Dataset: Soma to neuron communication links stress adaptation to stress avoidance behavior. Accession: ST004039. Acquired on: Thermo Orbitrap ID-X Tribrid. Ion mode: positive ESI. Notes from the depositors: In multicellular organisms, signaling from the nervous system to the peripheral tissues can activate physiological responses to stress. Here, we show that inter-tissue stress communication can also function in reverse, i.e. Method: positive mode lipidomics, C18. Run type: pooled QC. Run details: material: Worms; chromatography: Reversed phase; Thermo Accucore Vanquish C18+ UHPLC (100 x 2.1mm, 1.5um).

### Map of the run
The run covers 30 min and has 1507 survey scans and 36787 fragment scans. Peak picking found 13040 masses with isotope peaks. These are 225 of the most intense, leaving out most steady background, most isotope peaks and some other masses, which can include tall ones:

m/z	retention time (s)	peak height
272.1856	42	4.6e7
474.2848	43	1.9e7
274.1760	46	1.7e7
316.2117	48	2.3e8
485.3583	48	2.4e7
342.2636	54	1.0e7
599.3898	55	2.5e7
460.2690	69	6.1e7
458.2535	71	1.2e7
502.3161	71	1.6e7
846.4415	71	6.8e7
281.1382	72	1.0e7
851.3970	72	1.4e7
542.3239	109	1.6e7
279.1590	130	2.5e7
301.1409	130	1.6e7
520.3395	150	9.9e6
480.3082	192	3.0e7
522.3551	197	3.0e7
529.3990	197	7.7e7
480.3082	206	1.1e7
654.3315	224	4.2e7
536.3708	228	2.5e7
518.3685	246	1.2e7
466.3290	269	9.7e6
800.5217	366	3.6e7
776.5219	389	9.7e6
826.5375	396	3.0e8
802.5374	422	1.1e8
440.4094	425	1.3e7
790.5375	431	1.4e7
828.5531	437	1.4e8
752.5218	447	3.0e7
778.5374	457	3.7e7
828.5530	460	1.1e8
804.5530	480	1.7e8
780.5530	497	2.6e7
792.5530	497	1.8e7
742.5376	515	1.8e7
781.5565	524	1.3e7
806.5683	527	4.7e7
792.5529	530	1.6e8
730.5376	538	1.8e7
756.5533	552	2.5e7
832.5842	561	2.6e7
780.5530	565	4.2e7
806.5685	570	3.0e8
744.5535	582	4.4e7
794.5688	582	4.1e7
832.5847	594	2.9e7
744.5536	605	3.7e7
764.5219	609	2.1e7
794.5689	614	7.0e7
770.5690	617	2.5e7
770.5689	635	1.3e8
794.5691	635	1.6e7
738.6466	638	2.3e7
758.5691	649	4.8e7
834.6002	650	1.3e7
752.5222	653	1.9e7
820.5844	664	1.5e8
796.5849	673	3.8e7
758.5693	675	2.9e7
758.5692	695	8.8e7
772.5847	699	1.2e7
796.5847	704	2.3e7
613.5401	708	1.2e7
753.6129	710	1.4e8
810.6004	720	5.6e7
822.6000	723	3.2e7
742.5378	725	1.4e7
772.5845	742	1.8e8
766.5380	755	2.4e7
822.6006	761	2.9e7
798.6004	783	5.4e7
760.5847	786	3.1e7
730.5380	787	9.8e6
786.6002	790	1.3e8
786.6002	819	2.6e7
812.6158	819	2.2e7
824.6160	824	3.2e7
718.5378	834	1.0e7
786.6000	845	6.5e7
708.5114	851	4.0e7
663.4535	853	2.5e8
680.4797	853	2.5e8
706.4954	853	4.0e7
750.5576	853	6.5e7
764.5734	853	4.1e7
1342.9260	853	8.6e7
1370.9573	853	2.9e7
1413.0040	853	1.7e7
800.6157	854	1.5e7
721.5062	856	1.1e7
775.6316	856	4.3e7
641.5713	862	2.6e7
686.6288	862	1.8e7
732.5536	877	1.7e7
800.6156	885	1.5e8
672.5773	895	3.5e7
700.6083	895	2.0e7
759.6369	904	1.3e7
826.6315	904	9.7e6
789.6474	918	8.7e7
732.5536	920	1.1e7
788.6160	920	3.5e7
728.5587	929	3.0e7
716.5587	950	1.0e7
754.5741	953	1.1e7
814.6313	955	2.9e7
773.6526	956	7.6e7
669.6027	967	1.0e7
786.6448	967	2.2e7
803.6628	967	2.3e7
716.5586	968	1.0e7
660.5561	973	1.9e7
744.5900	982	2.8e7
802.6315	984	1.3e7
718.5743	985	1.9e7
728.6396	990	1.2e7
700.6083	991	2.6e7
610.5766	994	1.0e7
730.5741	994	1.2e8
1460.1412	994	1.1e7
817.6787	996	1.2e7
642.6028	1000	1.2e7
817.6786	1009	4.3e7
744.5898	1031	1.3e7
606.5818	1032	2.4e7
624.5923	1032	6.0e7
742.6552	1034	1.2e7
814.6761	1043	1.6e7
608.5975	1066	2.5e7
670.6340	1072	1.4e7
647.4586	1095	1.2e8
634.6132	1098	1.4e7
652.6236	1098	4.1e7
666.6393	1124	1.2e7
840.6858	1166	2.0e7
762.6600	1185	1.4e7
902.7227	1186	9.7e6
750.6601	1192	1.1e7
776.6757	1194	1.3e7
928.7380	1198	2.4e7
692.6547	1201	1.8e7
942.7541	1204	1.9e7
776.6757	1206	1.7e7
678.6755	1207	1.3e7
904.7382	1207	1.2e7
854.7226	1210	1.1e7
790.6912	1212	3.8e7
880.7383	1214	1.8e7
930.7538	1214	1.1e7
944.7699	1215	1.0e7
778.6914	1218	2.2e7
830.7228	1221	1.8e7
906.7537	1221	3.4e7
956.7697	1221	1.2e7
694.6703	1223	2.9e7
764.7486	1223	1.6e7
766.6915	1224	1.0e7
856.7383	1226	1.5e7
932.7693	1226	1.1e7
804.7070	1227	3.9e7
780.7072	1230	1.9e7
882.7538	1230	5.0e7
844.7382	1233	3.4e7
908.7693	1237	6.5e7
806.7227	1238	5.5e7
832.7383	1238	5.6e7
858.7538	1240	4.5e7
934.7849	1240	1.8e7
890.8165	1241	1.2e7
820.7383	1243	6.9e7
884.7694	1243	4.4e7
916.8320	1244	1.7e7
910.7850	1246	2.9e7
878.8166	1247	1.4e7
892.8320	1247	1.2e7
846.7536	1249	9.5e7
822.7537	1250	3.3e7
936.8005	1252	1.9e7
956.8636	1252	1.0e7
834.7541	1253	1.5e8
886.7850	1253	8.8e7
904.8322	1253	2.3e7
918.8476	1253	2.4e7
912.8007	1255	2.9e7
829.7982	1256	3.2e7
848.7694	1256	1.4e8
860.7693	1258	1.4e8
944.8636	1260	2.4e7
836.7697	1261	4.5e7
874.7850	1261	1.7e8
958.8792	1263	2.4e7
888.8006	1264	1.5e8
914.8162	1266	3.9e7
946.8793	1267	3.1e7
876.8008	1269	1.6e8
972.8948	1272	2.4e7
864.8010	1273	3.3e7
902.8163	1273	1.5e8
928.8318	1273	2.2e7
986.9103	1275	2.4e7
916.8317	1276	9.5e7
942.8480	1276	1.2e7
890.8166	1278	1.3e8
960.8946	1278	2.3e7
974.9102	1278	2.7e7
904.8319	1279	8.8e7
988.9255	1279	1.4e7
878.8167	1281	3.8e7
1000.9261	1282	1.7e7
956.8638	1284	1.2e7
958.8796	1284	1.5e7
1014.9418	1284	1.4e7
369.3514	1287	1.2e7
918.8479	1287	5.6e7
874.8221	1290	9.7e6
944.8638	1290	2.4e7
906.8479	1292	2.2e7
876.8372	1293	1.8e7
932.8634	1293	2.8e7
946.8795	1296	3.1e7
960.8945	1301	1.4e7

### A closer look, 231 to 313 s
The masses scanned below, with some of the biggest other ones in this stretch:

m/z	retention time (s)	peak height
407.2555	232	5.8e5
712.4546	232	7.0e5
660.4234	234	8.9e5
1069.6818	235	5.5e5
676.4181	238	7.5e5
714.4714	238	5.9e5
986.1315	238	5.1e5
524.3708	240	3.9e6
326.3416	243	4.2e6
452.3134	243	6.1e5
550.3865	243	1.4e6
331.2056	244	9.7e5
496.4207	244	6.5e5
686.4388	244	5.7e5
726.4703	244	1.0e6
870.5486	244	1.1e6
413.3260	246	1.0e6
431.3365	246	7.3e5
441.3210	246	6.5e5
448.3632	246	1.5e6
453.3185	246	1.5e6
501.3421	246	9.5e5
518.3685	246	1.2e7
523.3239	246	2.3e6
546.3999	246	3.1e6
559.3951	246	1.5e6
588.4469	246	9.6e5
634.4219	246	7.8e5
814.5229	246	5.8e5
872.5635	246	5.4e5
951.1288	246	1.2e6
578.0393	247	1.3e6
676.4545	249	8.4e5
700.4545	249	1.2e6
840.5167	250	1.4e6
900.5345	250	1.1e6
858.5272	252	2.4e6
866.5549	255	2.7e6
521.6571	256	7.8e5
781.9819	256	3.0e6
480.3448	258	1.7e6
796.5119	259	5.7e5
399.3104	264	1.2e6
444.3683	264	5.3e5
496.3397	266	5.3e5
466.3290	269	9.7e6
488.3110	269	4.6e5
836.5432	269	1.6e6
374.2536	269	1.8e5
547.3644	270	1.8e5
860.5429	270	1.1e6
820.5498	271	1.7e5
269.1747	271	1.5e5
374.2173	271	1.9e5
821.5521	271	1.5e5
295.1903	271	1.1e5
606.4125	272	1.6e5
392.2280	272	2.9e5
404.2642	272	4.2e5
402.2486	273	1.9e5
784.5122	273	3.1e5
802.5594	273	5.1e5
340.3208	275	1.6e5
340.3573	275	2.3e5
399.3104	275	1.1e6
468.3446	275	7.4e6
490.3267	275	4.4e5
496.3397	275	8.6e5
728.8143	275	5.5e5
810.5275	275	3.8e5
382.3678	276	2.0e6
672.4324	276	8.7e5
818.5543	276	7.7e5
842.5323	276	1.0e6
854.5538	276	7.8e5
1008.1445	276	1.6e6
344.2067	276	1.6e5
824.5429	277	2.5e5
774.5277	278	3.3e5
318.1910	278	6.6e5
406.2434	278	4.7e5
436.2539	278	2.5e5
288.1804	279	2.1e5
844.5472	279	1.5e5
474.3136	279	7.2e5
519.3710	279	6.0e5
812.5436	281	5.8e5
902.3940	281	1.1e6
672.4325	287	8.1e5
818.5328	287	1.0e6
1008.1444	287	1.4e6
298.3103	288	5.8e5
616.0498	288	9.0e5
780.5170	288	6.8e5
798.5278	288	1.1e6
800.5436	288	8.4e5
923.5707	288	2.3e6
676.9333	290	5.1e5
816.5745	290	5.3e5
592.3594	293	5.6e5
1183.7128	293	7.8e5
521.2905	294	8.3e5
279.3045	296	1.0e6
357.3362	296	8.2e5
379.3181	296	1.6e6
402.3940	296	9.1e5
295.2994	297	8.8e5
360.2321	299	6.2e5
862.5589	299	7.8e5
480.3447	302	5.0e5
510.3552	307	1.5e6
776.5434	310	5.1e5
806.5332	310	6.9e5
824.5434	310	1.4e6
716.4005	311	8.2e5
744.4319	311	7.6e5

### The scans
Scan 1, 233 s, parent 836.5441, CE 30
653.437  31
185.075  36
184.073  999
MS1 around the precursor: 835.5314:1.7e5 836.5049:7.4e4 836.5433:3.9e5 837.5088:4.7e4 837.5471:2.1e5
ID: [M+H]+ of C46H78NO10P; a weak lead is CCCc1oc(CCCCCCCCC(=O)OCC(COP(=O)([O-])OCC[N+](C)(C)C)OC(=O)CCCC=CCC=CCC=CCC=CCCCCCO)c(C)c1C or something close to it.
Peak formulas, by exact mass:
- 184.073: C5H15NO4P+

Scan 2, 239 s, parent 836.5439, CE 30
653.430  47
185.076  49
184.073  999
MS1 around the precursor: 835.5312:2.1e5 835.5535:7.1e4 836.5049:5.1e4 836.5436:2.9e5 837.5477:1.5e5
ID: Ion C46H79NO10P+, likely [M+H]+ of C46H78NO10P; structure open. Class: Glycerophospholipids.
Peak formulas, by exact mass:
- 184.073: C5H15NO4P+

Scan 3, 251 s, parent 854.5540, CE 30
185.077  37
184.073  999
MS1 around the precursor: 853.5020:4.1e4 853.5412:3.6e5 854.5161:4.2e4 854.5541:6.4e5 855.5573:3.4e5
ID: Ion formula probably C46H81NO11P+.
Peak formulas, by exact mass:
- 184.073: C5H15NO4P+

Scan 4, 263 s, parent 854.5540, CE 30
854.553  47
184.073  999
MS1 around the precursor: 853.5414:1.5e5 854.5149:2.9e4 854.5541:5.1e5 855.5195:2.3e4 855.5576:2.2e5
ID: Ion formula probably C46H81NO11P+.
Peak formulas, by exact mass:
- 854.553: precursor
- 184.073: C5H15NO4P+

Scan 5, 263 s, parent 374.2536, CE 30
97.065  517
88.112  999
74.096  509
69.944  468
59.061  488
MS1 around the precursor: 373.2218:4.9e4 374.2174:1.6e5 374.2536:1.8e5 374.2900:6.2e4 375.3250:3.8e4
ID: Ion formula probably C19H36NO6+. This scan alone may not settle the call. The spectrum may be mixed.
Peak formulas, by exact mass:
- 97.065: C6H9O+
- 88.112: C5H14N+
- 74.096: C4H12N+

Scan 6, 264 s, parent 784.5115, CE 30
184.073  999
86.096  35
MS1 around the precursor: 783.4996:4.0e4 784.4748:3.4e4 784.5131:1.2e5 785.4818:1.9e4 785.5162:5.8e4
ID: Ion formula probably C42H75NO10P+.
Peak formulas, by exact mass:
- 184.073: C5H15NO4P+

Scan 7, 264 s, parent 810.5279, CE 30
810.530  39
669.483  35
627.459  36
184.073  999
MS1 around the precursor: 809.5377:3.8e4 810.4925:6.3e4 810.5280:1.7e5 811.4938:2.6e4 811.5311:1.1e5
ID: Ion C44H77NO10P+, likely [M+H]+ of C44H76NO10P; structure open. Class: Glycerophospholipids.
Peak formulas, by exact mass:
- 810.530: precursor
- 184.073: C5H15NO4P+
Possible structures (probability):
- CCCCCCCCCCCCCCCC(=O)OCC(COP(=O)([O-])OCC[N+](C)(C)C)OC(=O)CCCC=CCC1C=CC(=O)C1=CC1OC1CCCCC as [M+H]+ 0.04
- CCCCCC=CC=CC(=O)CCCCCCCC(=O)OC(COC(=O)CCCCCCCCc1oc(CCC)c(C)c1C)COP(=O)(O)OCC[N+](C)(C)C as [M+H]+ 0.03
- CCC=CCC(O)C=CC=CCCCCCCCC(=O)OC(COC(=O)CCCCCCCCc1oc(CCC)c(C)c1C)COP(=O)(O)OCC[N+](C)(C)C as [M+H]+ 0.03
- CCC=CCC(O)C=CC=CCCCCCCCC(=O)OCC(COP(=O)(O)OCC[N+](C)(C)C)OC(=O)CCCCCCCCc1oc(CCC)c(C)c1C as [M+H]+ 0.03
- other 0.87

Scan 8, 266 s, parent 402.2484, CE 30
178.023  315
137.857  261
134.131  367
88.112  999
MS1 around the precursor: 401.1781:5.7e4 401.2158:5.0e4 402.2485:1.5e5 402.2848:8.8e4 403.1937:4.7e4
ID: Ion formula probably C20H36NO7+. This scan alone may not settle the call. The spectrum may be mixed.
Peak formulas, by exact mass:
- 88.112: C5H14N+

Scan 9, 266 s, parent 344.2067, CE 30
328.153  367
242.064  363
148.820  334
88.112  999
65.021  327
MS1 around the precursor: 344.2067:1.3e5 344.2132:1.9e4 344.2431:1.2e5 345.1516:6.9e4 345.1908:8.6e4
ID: Ion formula probably C17H30NO6+. Another ion of the same compound would help confirm this. Much of the strong signal is not assigned to this ion. The spectrum may be mixed.

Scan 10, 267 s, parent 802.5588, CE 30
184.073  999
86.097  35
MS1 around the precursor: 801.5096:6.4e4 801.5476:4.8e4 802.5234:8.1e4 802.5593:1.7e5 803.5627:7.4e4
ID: Ion formula probably C43H81NO10P+.
Peak formulas, by exact mass:
- 184.073: C5H15NO4P+

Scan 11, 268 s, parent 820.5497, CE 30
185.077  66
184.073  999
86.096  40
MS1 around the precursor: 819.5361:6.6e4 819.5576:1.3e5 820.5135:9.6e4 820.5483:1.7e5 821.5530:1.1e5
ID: Likely the lipid PC 38:7;O (C46H78NO9P, [M+H]+).
Peak formulas, by exact mass:
- 184.073: C5H15NO4P+
- 86.096: C5H12N+

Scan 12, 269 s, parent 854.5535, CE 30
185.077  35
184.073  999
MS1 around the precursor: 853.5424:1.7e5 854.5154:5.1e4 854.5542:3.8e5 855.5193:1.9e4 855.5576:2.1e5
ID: Ion formula probably C46H81NO11P+.
Peak formulas, by exact mass:
- 184.073: C5H15NO4P+

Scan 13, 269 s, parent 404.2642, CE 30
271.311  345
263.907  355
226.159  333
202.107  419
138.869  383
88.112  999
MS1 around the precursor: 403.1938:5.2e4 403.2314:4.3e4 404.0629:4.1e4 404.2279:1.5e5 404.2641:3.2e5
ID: Ion formula probably C20H38NO7+. This scan alone may not settle the call.
Peak formulas, by exact mass:
- 202.107: C9H16NO4+
- 88.112: C5H14N+

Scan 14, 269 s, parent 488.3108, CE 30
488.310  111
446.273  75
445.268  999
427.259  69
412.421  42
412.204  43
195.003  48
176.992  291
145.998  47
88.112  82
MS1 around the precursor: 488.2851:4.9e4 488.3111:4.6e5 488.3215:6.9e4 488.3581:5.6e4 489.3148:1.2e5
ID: Likely the lipid LPE O-18:1 (C23H48NO6P, [M+Na]+).
Peak formulas, by exact mass:
- 488.310: precursor
- 445.268: C21H43NaO6P+ (loss of C2H5N)
- 195.003: C3H9NaO6P+
- 176.992: C3H7NaO5P+
- 145.998: C2H6NNaO3P+
- 88.112: C5H14N+

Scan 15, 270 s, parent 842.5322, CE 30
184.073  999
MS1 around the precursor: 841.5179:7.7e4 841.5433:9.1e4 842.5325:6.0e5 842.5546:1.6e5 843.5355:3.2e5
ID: Ion formula probably C46H78NNaO9P+. Another ion of the same compound would help confirm this.

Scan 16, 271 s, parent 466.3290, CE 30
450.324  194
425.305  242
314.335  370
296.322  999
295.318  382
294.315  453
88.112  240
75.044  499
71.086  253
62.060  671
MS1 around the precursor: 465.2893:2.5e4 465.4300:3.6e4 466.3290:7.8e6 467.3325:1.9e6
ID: Comes out with scan 14, and together they fit one molecule, C23H48NO6P, as [M+Na]+ there and [M+H]+ here. That would make the ion C23H49NO6P+.

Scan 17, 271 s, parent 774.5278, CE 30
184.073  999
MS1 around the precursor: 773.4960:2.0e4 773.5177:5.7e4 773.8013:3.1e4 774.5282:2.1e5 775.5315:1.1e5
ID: Ion formula probably C41H77NO10P+.
Peak formulas, by exact mass:
- 184.073: C5H15NO4P+

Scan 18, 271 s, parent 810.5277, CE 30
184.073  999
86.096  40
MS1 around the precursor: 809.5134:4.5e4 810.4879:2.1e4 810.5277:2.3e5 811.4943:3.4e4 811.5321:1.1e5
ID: Ion C44H77NO10P+, likely [M+H]+ of C44H76NO10P; structure open.
Peak formulas, by exact mass:
- 184.073: C5H15NO4P+
Possible structures (probability):
- CCCCCCCCCCCCCCCC(=O)OCC(COP(=O)([O-])OCC[N+](C)(C)C)OC(=O)CCCC=CCC1C=CC(=O)C1=CC1OC1CCCCC as [M+H]+ 0.04
- CCCCCC=CC=CC(=O)CCCCCCCC(=O)OC(COC(=O)CCCCCCCCc1oc(CCC)c(C)c1C)COP(=O)(O)OCC[N+](C)(C)C as [M+H]+ 0.03
- CCC=CCC(O)C=CC=CCCCCCCCC(=O)OC(COC(=O)CCCCCCCCc1oc(CCC)c(C)c1C)COP(=O)(O)OCC[N+](C)(C)C as [M+H]+ 0.03
- CCC=CCC(O)C=CC=CCCCCCCCC(=O)OCC(COP(=O)(O)OCC[N+](C)(C)C)OC(=O)CCCCCCCCc1oc(CCC)c(C)c1C as [M+H]+ 0.03
- other 0.87

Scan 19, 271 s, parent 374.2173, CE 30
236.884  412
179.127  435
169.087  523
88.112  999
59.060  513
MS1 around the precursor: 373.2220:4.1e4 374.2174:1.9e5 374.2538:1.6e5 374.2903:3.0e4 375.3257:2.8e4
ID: Ion formula probably C18H32NO7+. This scan alone may not settle the call. The spectrum may be mixed.

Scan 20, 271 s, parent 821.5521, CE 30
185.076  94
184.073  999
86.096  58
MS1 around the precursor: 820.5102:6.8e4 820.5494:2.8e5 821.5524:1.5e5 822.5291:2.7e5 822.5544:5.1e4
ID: Likely the lipid PC 38:7;O (C46H78NO9P, [M+H]+). What was isolated is the M+1 isotope of that ion.

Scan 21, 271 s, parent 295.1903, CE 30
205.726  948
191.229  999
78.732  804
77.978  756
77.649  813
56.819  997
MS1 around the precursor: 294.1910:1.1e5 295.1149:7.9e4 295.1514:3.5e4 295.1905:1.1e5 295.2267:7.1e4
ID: The ion is C17H27O4+. This scan alone may not settle the call. Much of the strong signal is not assigned to this ion. The spectrum may be mixed.

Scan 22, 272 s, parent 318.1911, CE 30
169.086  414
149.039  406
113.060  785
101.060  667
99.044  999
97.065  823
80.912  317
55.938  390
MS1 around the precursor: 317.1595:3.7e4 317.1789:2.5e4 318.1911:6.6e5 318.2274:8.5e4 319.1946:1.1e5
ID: Ion formula probably C15H28NO6+.
Peak formulas, by exact mass:
- 169.086: C9H13O3+
- 113.060: C6H9O2+
- 101.060: C5H9O2+
- 99.044: C5H7O2+
- 97.065: C6H9O+

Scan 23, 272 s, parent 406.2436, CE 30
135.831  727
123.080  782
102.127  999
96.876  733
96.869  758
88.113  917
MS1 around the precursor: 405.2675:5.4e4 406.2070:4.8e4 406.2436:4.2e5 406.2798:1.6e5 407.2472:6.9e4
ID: Ion formula probably C19H36NO8+. This scan alone may not settle the call.
Peak formulas, by exact mass:
- 123.080: C8H11O+

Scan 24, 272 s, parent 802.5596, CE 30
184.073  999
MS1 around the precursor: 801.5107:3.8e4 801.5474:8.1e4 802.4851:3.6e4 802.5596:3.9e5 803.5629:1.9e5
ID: Ion formula probably C43H81NO10P+.
Peak formulas, by exact mass:
- 184.073: C5H15NO4P+

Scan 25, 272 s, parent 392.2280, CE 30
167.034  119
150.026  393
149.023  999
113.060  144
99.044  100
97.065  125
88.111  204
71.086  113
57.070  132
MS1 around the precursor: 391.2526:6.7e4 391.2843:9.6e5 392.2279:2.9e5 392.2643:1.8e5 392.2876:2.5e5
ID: Ion formula probably C18H34NO8+. Another ion of the same compound would help confirm this. The spectrum may be mixed.
Peak formulas, by exact mass:
- 167.034: C8H7O4+
- 149.023: C8H5O3+
- 113.060: C6H9O2+
- 99.044: C5H7O2+
- 97.065: C6H9O+
- 88.111: C5H14N+
- 71.086: C5H11+
- 57.070: C4H9+

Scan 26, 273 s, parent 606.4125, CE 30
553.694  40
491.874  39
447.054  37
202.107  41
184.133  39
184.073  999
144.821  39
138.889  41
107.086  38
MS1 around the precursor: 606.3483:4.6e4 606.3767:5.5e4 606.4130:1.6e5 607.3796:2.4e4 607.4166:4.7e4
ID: Likely the lipid PC 23:1 (C31H61NO8P, [M]+).
Peak formulas, by exact mass:
- 202.107: C9H16NO4+
- 184.073: C5H15NO4P+

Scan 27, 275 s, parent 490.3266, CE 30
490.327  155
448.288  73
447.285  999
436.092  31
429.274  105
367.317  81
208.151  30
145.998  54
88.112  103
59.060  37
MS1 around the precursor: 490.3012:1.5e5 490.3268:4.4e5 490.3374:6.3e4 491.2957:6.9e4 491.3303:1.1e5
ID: Likely the lipid LPE O-18:0 (C23H50NO6P, [M+Na]+).
Peak formulas, by exact mass:
- 490.327: precursor
- 447.285: C21H45NaO6P+ (loss of C2H5N)
- 429.274: C21H43NaO5P+ (loss of C2H7NO)
- 367.317: C21H44NaO3+
- 145.998: C2H6NNaO3P+
- 88.112: C5H14N+

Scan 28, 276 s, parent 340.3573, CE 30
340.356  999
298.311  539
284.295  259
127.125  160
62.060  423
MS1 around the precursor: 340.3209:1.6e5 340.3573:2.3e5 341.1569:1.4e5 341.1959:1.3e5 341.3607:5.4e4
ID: Ion C22H46NO+, likely [M+H]+ of C22H45NO; structure open. The spectrum may be mixed.

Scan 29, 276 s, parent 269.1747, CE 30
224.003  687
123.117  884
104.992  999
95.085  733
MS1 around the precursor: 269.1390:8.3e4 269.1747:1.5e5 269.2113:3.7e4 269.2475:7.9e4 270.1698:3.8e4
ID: Ion formula probably C15H25O4+. Much of the strong signal is not assigned to this ion. The spectrum may be mixed.

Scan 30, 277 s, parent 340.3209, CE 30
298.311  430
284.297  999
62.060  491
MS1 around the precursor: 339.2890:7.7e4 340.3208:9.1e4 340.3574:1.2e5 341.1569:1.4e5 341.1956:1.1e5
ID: Ion formula probably C21H42NO2+. The spectrum may be mixed.

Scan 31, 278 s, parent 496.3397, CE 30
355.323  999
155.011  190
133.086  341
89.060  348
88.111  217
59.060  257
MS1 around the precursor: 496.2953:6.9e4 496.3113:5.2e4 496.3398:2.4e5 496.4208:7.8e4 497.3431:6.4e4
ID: The ion is C24H51NO7P+. This scan alone may not settle the call. The spectrum may be mixed.

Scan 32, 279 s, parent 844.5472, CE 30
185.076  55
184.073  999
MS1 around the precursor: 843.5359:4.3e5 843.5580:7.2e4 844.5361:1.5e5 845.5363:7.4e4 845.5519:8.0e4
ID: Ion formula probably C46H80NNaO9P+. Another ion of the same compound would help confirm this.

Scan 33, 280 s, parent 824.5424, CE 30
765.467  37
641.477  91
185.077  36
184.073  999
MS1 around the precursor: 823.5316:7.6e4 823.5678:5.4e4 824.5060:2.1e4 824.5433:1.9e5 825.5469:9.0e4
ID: The ion is C45H79NO10P+.
Peak formulas, by exact mass:
- 641.477: C40H65O6+
- 184.073: C5H15NO4P+

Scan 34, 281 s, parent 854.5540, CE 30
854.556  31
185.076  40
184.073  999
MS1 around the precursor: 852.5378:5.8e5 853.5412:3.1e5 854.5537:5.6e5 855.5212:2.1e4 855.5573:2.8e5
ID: Ion formula probably C46H81NO11P+.
Peak formulas, by exact mass:
- 854.556: precursor
- 184.073: C5H15NO4P+

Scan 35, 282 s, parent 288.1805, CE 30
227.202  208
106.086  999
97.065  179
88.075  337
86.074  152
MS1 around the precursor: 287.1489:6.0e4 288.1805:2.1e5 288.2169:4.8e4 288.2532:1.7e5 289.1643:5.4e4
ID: The ion is C14H26NO5+. This scan alone may not settle the call. The spectrum may be mixed.
Peak formulas, by exact mass:
- 106.086: C4H12NO2+
- 97.065: C6H9O+
- 88.075: C4H10NO+

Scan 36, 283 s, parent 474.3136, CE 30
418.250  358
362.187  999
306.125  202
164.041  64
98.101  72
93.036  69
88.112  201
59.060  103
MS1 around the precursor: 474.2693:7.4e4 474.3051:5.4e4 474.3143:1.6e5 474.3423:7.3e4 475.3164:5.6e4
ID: Ion formula probably C28H45NO3P+. This scan alone may not settle the call. The spectrum may be mixed.
Peak formulas, by exact mass:
- 418.250: C24H37NO3P+ (loss of C4H8)
- 362.187: C20H29NO3P+
- 306.125: C16H21NO3P+
- 88.112: C5H14N+
Possible structures for C28H44NO3P [M+H]+ (probability):
- CC(C)(C)c1ccc(OP(N)(=O)Oc2ccc(C(C)(C)C)cc2C(C)(C)C)c(C(C)(C)C)c1 (in silico) 0.11
- other 0.89

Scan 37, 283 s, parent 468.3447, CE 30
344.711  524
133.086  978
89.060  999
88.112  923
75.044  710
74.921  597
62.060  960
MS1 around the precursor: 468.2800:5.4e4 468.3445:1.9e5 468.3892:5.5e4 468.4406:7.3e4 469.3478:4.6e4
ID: Comes out with scan 27, and the two masses fit one molecule, C23H50NO6P, as [M+Na]+ there and [M+H]+ here. Tentatively the lipid LPE O-18:0 (C23H50NO6P, [M+H]+). This scan alone may not settle the call. The spectrum may be mixed.
Peak formulas, by exact mass:
- 88.112: C5H14N+
- 75.044: C3H7O2+
- 62.060: C2H8NO+

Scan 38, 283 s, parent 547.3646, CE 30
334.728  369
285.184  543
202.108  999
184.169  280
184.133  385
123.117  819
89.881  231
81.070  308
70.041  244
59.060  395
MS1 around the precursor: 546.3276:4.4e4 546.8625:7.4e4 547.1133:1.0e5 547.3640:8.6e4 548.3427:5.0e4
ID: Fragments with one fitting formula: 123.117 C9H15+, 81.070 C6H9+, 59.060 C2H7N2+. The spectrum may be mixed.

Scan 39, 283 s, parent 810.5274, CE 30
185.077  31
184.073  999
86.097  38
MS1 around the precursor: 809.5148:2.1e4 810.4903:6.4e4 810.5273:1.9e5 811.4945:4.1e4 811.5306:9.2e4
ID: Ion C44H77NO10P+, likely [M+H]+ of C44H76NO10P; structure open.
Peak formulas, by exact mass:
- 184.073: C5H15NO4P+
Possible structures (probability):
- CCCCCCCCCCCCCCCC(=O)OCC(COP(=O)([O-])OCC[N+](C)(C)C)OC(=O)CCCC=CCC1C=CC(=O)C1=CC1OC1CCCCC as [M+H]+ 0.04
- CCCCCC=CC=CC(=O)CCCCCCCC(=O)OC(COC(=O)CCCCCCCCc1oc(CCC)c(C)c1C)COP(=O)(O)OCC[N+](C)(C)C as [M+H]+ 0.03
- CCC=CCC(O)C=CC=CCCCCCCCC(=O)OC(COC(=O)CCCCCCCCc1oc(CCC)c(C)c1C)COP(=O)(O)OCC[N+](C)(C)C as [M+H]+ 0.03
- CCC=CCC(O)C=CC=CCCCCCCCC(=O)OCC(COP(=O)(O)OCC[N+](C)(C)C)OC(=O)CCCCCCCCc1oc(CCC)c(C)c1C as [M+H]+ 0.03
- other 0.87

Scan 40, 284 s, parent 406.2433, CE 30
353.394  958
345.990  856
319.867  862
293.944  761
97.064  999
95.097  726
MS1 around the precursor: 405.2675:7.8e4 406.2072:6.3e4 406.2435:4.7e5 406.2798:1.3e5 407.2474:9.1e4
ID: Ion formula probably C19H36NO8+. This scan alone may not settle the call. Much of the strong signal is not assigned to this ion.

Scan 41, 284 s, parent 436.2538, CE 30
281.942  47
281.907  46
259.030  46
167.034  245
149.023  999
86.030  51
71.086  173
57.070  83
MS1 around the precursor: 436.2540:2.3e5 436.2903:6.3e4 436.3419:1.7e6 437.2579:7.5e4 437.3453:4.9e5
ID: Fragments with one fitting formula: 71.086 C5H11+, 57.070 C4H9+. The spectrum may be mixed.

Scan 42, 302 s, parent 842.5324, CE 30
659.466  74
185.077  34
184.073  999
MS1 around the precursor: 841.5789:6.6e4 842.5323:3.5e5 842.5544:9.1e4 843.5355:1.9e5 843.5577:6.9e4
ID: Ion formula probably C46H78NNaO9P+. Another ion of the same compound would help confirm this.
Peak formulas, by exact mass:
- 659.466: C43H63O5+

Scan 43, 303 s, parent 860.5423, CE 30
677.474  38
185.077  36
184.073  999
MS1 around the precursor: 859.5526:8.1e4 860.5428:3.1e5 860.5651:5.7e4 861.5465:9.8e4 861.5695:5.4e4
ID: Ion formula probably C46H80NNaO10P+. Another ion of the same compound would help confirm this.

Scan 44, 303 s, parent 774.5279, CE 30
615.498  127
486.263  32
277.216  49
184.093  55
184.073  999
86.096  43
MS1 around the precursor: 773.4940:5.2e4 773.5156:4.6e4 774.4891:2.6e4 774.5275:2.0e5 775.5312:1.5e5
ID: Ion formula probably C41H77NO10P+. This scan alone may not settle the call.
Peak formulas, by exact mass:
- 615.498: C39H67O5+
- 277.216: C18H29O2+
- 184.073: C5H15NO4P+
- 86.096: C5H12N+

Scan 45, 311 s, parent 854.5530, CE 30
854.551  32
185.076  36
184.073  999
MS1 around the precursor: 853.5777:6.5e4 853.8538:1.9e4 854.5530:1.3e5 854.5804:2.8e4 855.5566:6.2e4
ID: Ion formula probably C46H81NO11P+.
Peak formulas, by exact mass:
- 854.551: precursor
- 184.073: C5H15NO4P+

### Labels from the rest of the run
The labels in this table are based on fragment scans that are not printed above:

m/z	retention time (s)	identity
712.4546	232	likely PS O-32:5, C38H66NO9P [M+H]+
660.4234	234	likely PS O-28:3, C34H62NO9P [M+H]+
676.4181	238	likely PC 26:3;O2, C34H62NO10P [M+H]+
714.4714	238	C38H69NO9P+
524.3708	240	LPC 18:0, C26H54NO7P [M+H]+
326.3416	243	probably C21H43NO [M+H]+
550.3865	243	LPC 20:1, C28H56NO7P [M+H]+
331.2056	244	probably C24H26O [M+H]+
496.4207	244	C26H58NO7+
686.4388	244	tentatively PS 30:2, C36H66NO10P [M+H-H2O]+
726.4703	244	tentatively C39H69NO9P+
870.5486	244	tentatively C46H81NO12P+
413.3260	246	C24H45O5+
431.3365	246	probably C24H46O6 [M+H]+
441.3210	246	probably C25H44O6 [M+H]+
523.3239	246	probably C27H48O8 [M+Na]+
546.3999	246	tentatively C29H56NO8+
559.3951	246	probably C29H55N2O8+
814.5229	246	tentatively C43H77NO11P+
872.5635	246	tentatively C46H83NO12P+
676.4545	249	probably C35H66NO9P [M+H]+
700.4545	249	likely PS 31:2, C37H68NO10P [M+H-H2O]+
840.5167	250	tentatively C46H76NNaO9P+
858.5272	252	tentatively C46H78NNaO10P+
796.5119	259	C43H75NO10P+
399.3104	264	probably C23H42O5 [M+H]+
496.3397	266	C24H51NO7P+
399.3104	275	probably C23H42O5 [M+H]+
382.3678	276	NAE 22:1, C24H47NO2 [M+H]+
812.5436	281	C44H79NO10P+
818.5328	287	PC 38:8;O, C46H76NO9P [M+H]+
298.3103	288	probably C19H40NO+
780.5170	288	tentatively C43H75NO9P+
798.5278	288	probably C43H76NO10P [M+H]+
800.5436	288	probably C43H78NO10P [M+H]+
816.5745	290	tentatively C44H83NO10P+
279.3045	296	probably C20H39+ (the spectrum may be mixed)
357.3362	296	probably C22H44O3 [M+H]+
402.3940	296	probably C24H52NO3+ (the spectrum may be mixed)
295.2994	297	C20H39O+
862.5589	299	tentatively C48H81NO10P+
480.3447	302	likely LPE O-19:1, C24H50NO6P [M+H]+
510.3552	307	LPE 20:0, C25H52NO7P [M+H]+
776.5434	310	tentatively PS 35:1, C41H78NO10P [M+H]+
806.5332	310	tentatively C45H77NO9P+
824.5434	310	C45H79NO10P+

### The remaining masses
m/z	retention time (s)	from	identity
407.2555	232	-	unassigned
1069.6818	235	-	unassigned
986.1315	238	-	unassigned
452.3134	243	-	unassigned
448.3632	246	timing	probably [M+NH4]+ of the molecule that gives 431.3365 (C24H46O6)
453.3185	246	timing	probably [M+Na]+ of the molecule that gives 431.3365 (C24H46O6)
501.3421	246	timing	probably [M+H]+ of the molecule that gives 523.3239 (C27H48O8)
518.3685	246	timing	probably [M+NH4]+ of the molecule that gives 523.3239 (C27H48O8)
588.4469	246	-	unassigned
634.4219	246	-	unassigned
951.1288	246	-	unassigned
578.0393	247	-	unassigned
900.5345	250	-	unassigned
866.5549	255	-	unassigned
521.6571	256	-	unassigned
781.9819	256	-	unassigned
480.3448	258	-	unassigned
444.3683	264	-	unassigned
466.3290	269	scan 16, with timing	probably [M+H]+ of the molecule that gives 488.3110 (likely LPE O-18:1)
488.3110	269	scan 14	likely LPE O-18:1, C23H48NO6P [M+Na]+
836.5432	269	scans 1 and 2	tentatively CCCc1oc(CCCCCCCCC(=O)OCC(COP(=O)([O-])OCC[N+](C)(C)C)OC(=O)CCCC=CCC=CCC=CCC=CCCCCCO)c(C)c1C or an isomer, C46H78NO10P [M+H]+
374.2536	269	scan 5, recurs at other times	tentatively C19H36NO6+ (the spectrum may be mixed) (perhaps background, or a peak's tail)
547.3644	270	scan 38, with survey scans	probably an isotope peak of 546.8626
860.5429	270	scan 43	tentatively C46H80NNaO10P+
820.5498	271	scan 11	likely PC 38:7;O, C46H78NO9P [M+H]+
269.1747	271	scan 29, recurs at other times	tentatively C15H25O4+ (the spectrum may be mixed) (perhaps background, or a peak's tail)
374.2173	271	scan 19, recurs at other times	tentatively C18H32NO7+ (the spectrum may be mixed) (perhaps background, or a peak's tail)
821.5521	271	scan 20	perhaps an isotope peak of C46H79NO9P+
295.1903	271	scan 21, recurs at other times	probably C17H27O4+ (the spectrum may be mixed) (perhaps background, or a peak's tail)
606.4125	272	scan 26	likely PC 23:1, C31H61NO8P [M]+
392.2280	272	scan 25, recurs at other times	tentatively C18H34NO8+ (the spectrum may be mixed) (perhaps background, or a peak's tail)
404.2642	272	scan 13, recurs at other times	tentatively C20H38NO7+ (perhaps background, or a peak's tail)
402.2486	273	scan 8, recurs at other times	tentatively C20H36NO7+ (the spectrum may be mixed) (perhaps background, or a peak's tail)
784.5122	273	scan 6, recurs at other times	tentatively C42H75NO10P+ (perhaps background, or a peak's tail)
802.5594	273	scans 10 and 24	tentatively C43H81NO10P+
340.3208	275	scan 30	tentatively C21H42NO2+ (the spectrum may be mixed)
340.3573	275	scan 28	probably C22H45NO [M+H]+ (the spectrum may be mixed)
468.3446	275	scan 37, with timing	probably [M+H]+ of the molecule that gives 490.3267 (likely LPE O-18:0)
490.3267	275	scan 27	likely LPE O-18:0, C23H50NO6P [M+Na]+
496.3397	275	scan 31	probably C24H51NO7P+ (the spectrum may be mixed)
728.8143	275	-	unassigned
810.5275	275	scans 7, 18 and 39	probably C44H76NO10P [M+H]+
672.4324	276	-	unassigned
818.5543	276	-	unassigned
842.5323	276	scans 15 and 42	tentatively C46H78NNaO9P+
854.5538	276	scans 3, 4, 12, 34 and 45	tentatively C46H81NO11P+
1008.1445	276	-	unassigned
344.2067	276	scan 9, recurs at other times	tentatively C17H30NO6+ (the spectrum may be mixed) (perhaps background, or a peak's tail)
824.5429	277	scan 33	C45H79NO10P+
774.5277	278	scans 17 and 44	tentatively C41H77NO10P+
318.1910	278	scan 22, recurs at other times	tentatively C15H28NO6+ (perhaps background, or a peak's tail)
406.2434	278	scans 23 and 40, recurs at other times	tentatively C19H36NO8+ (perhaps background, or a peak's tail)
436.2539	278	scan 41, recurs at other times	unassigned (perhaps background, or a peak's tail)
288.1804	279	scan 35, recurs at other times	probably C14H26NO5+ (the spectrum may be mixed) (perhaps background, or a peak's tail)
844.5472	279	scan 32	tentatively C46H80NNaO9P+
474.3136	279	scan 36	tentatively C28H45NO3P+ (the spectrum may be mixed)
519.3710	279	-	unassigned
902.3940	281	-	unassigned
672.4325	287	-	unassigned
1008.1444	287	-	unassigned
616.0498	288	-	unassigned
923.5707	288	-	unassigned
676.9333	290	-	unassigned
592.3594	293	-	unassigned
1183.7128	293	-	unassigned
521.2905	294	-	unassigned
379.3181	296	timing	probably [M+Na]+ of the molecule that gives 357.3362 (C22H44O3)
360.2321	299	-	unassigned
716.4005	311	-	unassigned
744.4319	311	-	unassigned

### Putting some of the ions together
- At 246 s, 3 masses probably come from one molecule, C27H48O8: 523.3239 [M+Na]+, 501.3421 [M+H]+ and 518.3685 [M+NH4]+.
- At 246 s, 3 masses probably come from one molecule, C24H46O6: 431.3365 [M+H]+, 453.3185 [M+Na]+ and 448.3632 [M+NH4]+.
- At 269 s, 2 masses probably come from one molecule, likely LPE O-18:1 (C23H48NO6P): 488.3110 [M+Na]+ and 466.3290 [M+H]+.
- At 275 s, 2 masses probably come from one molecule, likely LPE O-18:0 (C23H50NO6P): 490.3267 [M+Na]+ and 468.3446 [M+H]+.
- At 296 s, 2 masses probably come from one molecule, C22H44O3: 357.3362 [M+H]+ and 379.3181 [M+Na]+.